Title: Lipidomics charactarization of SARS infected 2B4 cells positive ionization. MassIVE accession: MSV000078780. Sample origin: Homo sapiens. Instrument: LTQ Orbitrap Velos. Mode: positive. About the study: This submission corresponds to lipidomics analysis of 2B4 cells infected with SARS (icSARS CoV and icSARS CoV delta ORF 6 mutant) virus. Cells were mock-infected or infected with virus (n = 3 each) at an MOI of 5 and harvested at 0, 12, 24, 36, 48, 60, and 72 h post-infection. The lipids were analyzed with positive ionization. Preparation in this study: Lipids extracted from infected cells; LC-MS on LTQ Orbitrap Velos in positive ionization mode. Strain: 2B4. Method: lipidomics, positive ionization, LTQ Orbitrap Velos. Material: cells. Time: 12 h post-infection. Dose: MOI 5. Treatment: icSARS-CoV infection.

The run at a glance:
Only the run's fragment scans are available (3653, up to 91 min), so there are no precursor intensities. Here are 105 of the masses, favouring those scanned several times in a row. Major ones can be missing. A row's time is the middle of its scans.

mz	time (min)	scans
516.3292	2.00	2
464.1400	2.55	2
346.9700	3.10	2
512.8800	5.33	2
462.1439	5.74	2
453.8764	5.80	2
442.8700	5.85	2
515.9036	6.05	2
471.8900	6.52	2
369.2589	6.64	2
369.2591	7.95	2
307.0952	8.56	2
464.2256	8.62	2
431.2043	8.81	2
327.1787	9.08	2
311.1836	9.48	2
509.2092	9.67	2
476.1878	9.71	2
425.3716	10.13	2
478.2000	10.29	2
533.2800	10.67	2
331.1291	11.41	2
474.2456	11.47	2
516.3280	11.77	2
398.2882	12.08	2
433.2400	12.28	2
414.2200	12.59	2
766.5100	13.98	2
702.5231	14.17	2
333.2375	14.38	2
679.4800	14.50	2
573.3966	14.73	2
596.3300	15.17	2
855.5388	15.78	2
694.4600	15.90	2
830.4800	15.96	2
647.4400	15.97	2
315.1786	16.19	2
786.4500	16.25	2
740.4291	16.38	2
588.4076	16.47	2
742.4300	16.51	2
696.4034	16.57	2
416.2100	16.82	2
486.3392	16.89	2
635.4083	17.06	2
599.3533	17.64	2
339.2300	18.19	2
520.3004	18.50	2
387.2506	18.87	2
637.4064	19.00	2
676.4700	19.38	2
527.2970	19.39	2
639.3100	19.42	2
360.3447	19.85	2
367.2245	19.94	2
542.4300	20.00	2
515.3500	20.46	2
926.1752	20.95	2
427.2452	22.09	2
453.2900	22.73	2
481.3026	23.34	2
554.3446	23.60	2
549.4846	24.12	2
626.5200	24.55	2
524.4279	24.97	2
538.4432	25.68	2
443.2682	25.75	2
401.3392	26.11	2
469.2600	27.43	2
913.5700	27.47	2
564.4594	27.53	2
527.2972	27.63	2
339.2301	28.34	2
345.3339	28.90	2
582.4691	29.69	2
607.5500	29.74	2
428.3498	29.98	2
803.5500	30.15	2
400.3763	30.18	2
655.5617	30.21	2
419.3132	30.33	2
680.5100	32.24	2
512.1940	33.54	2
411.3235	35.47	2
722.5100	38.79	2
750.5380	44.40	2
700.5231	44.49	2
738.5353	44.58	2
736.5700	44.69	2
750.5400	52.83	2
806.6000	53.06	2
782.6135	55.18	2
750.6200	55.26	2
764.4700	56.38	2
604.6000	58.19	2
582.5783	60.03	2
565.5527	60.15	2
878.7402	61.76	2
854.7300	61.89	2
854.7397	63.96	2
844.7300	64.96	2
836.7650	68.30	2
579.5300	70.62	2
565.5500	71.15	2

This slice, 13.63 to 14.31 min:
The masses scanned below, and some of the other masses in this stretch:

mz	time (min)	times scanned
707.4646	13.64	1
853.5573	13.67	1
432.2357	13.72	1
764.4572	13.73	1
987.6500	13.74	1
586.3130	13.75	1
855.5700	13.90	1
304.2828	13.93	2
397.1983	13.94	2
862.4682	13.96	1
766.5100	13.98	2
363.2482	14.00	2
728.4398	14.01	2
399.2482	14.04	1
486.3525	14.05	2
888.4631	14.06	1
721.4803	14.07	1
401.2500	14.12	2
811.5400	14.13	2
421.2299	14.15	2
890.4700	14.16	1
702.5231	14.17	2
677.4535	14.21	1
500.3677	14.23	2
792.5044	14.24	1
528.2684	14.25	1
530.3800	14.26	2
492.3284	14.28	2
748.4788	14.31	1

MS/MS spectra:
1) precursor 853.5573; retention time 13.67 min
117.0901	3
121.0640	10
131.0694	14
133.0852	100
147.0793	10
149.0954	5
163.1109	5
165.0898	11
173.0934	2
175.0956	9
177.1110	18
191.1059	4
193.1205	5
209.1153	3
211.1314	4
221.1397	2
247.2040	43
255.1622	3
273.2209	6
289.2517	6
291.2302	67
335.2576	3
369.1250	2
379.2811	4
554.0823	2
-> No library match. Formula: undetermined. Fragments with one fitting formula: 163.1109 C11H15O+, 133.0852 C6H13O3+, 131.0694 C6H11O3+, 121.0640 C8H9O+.

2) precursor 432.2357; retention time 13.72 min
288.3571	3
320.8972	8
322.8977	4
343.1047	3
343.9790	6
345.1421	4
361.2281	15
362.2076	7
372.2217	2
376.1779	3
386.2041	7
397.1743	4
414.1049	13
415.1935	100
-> Ion formula probably C24H34NO6+. A better scan would help confirm this. Much of the strong signal is not assigned to this ion.

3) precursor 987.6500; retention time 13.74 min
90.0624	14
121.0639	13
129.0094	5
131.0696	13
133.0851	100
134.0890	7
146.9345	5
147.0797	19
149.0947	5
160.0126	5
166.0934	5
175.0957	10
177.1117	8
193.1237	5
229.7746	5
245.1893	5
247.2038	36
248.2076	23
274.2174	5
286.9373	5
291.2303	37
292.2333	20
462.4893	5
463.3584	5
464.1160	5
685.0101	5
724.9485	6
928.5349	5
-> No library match. Formula: undetermined. Fragments with one fitting formula: 133.0851 C6H13O3+, 131.0696 C6H11O3+.

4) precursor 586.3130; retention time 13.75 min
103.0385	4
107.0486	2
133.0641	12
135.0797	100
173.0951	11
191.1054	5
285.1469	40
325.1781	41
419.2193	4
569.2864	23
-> Tentatively CC(C)(c1ccc(O)cc1)c1ccc(OCC(O)COc2ccc(C(C)(C)c3ccc(OCC4CO4)cc3)cc2)cc1 or a related isomer (C36H40O6, [M+NH4]+).
Peak formulas, by exact mass:
m/z 103.0385 C4H7O3+
m/z 133.0641 C9H9O+
m/z 135.0797 C9H11O+
m/z 173.0951 C12H13O+
m/z 191.1054 C12H15O2+
m/z 285.1469 C18H21O3+
m/z 325.1781 C21H25O3+
m/z 419.2193 C27H31O4+
m/z 569.2864 C36H41O6+
Candidates for C36H40O6 [M+NH4]+, with the chance of each:
CC(C)(c1ccc(O)cc1)c1ccc(OCC(O)COc2ccc(C(C)(C)c3ccc(OCC4CO4)cc3)cc2)cc1 0.22
CC1(C)c2ccc(cc2)OCC(O)COc2ccc(cc2)C(C)(C)c2ccc(cc2)OCC(O)COc2ccc1cc2 0.22
other 0.56

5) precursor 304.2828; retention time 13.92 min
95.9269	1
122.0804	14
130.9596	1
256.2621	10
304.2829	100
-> Ion formula probably C17H38NO3+.
Peak formulas, by exact mass:
m/z 122.0804 C4H12NO3+
m/z 256.2621 C16H34NO+
m/z 304.2829 C17H38NO3+ (precursor)

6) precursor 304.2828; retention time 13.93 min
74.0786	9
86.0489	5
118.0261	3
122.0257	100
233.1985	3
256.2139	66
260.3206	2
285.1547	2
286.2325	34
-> Ion formula probably C17H38NO3+. A better scan would help confirm this. Much of the strong signal is not assigned to this ion.

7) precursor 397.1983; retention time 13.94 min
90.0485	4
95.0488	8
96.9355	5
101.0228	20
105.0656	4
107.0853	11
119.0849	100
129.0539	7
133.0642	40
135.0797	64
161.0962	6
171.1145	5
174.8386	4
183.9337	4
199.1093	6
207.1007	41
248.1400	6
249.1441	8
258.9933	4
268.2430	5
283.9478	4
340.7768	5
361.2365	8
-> Ion C24H29O5+, likely [M+H]+ of C24H28O5; structure open.
Peak formulas, by exact mass:
m/z 95.0488 C6H7O+
m/z 101.0228 C4H5O3+
m/z 107.0853 C8H11+
m/z 119.0849 C9H11+
m/z 129.0539 C6H9O3+
m/z 133.0642 C9H9O+
m/z 135.0797 C9H11O+
m/z 161.0962 C11H13O+
m/z 207.1007 C12H15O3+

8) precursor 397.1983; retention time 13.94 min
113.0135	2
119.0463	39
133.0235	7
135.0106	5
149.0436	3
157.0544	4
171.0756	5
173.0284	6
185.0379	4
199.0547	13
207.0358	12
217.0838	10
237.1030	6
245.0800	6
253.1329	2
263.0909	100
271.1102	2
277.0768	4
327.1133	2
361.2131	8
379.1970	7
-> Ion C24H29O5+, likely [M+H]+ of C24H28O5; structure open. A better scan would help confirm this.
Peak formulas, by exact mass:
m/z 245.0800 C14H13O4+
m/z 263.0909 C14H15O5+

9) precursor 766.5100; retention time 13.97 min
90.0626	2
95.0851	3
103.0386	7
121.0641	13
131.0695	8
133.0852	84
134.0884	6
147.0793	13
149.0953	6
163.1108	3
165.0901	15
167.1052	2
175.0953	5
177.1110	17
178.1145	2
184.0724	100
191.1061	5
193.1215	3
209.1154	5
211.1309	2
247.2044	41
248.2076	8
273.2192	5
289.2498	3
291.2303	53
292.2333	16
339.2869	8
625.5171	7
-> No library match. Formula: undetermined. Fragments with one fitting formula: 149.0953 C10H13O+, 133.0852 C6H13O3+, 131.0695 C6H11O3+, 121.0641 C8H9O+, 103.0386 C4H7O3+.

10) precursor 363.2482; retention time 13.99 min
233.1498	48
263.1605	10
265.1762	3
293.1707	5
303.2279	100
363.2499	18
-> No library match. Tentative formulas, best first: C20H36NaO4+ 0.28; C20H34F3O2+ 0.18. Neutral losses: C2H4O2 to 303.2279.

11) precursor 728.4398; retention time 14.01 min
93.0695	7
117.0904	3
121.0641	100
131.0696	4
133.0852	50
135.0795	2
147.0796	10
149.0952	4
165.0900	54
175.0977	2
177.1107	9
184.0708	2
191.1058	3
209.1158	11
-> Tentatively OCCOCCOCCOCCOCCOCCOCCOCCOCCOCCOCCOCCOCCOCCOc1ccccc1 (C34H62O15, [M+NH4]+).
Peak formulas, by exact mass:
m/z 93.0695 C7H9+
m/z 121.0641 C8H9O+
m/z 131.0696 C6H11O3+
m/z 133.0852 C6H13O3+
m/z 147.0796 C10H11O+
m/z 149.0952 C10H13O+
m/z 165.0900 C10H13O2+
m/z 177.1107 C8H17O4+
m/z 209.1158 C12H17O3+
Candidates for C34H62O15 [M+NH4]+, with the chance of each:
OCCOCCOCCOCCOCCOCCOCCOCCOCCOCCOCCOCCOCCOCCOc1ccccc1 0.53
other 0.47

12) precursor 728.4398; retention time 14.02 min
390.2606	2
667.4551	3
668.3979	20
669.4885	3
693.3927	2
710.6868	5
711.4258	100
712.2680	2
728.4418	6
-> Ion formula probably C34H66NO15+. A better scan would help confirm this. Much of the strong signal is not assigned to this ion.

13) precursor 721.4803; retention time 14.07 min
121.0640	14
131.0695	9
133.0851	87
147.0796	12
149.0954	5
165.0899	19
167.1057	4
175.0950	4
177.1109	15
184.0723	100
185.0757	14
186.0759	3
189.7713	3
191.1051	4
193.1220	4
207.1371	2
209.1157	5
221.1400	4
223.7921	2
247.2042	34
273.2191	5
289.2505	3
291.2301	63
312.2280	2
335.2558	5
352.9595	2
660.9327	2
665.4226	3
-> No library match. Formula: undetermined. Fragments with one fitting formula: 133.0851 C6H13O3+, 131.0695 C6H11O3+, 121.0640 C8H9O+.

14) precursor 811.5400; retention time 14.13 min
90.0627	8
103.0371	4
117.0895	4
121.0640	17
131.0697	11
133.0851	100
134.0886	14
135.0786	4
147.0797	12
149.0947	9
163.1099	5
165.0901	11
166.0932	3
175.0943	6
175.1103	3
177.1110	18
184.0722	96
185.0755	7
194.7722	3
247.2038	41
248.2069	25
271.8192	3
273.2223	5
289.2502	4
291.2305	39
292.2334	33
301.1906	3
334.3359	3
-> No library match. Formula: undetermined. Fragments with one fitting formula: 133.0851 C6H13O3+, 131.0697 C6H11O3+, 121.0640 C8H9O+.

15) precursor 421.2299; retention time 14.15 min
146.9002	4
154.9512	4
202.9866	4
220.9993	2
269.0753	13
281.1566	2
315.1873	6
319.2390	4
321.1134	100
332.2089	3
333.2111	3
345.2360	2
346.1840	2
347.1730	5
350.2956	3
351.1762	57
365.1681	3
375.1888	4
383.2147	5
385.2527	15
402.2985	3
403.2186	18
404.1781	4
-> Ion formula probably C22H33N2O6+.

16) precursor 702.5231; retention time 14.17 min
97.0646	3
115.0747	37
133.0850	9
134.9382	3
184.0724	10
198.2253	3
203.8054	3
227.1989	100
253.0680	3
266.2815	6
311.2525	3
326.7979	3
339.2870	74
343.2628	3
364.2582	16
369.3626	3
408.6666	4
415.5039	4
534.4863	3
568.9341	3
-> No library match. Formula: undetermined. Fragments with one fitting formula: 133.0850 C6H13O3+, 115.0747 C6H11O2+.

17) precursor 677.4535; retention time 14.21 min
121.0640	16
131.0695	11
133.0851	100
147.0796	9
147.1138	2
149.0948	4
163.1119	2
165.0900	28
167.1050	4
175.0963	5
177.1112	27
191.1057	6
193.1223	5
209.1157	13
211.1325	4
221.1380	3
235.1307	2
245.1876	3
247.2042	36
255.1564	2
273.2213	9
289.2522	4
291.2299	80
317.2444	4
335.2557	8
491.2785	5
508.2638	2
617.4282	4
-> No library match. Formula: undetermined. Fragments with one fitting formula: 133.0851 C6H13O3+, 131.0695 C6H11O3+, 121.0640 C8H9O+.

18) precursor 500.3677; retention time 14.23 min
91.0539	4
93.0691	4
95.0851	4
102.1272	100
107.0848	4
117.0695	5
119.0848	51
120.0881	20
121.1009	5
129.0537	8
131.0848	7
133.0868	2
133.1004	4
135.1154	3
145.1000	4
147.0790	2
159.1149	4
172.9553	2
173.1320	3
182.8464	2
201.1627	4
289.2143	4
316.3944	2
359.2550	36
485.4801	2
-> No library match. Formula: undetermined. Fragments with one fitting formula: 131.0848 C10H11+, 129.0537 C6H9O3+, 119.0848 C9H11+, 102.1272 C6H16N+.

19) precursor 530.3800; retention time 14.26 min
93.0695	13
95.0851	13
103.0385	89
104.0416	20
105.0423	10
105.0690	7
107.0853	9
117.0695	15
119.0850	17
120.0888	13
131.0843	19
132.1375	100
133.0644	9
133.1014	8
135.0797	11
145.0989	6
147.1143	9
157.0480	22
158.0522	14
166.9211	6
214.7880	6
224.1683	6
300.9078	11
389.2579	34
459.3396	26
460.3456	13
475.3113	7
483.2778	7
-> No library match. Formula: undetermined. Fragments with one fitting formula: 135.0797 C9H11O+, 132.1375 C7H18NO+, 131.0843 C10H11+, 119.0850 C9H11+, 117.0695 C9H9+, 107.0853 C8H11+, 105.0690 C8H9+, 103.0385 C4H7O3+, 95.0851 C7H11+, 93.0695 C7H9+.

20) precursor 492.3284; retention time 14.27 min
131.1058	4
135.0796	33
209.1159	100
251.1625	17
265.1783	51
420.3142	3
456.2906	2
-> Ion C28H46NO6+, likely [M+NH4]+ of C28H42O6; structure open.
Peak formulas, by exact mass:
m/z 131.1058 C7H15O2+
m/z 135.0796 C9H11O+
m/z 209.1159 C12H17O3+
m/z 251.1625 C15H23O3+
m/z 265.1783 C16H25O3+
Candidates for C28H42O6 [M+NH4]+, with the chance of each:
CC(C)OCC(O)COc1ccc(C(C)(C)c2ccc(OCC(O)COC(C)(C)C)cc2)cc1 0.20
CCC(C)OCC(O)COc1ccc(C(C)(C)c2ccc(OCC(O)COC(C)C)cc2)cc1 0.14
other 0.66

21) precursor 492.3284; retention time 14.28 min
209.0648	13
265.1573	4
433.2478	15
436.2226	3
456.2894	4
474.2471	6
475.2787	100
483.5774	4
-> Composition C28H46NO6+; not identified further. A better scan would help confirm this. Much of the strong signal is not assigned to this ion.

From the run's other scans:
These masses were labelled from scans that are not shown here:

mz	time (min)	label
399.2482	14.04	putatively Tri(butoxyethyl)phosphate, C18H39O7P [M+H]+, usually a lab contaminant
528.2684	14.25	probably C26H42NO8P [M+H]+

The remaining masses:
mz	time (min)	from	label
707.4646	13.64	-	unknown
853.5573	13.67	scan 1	unknown
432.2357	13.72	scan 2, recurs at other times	tentatively C24H34NO6+ (the spectrum may be mixed) (perhaps background, or a peak's tail)
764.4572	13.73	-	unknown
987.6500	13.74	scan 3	unknown
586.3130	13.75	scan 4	tentatively CC(C)(c1ccc(O)cc1)c1ccc(OCC(O)COc2ccc(C(C)(C)c3ccc(OCC4CO4)cc3)cc2)cc1 or an isomer, C36H40O6 [M+NH4]+, usually a lab contaminant
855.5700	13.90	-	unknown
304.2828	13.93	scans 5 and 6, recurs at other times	tentatively C17H38NO3+ (perhaps background, or a peak's tail)
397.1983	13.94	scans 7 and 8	probably C24H28O5 [M+H]+
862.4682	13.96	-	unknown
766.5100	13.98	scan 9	unknown
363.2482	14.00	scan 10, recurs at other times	unknown (perhaps background, or a peak's tail)
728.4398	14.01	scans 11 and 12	tentatively OCCOCCOCCOCCOCCOCCOCCOCCOCCOCCOCCOCCOCCOCCOc1ccccc1, C34H62O15 [M+NH4]+, usually a lab contaminant
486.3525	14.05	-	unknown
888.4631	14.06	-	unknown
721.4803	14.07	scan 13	unknown
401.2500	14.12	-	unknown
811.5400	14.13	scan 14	unknown
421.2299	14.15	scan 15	tentatively C22H33N2O6+
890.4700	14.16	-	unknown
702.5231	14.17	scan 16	unknown
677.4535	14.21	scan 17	unknown
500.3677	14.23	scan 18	unknown
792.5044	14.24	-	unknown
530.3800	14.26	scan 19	unknown
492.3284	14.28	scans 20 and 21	probably C28H42O6 [M+NH4]+
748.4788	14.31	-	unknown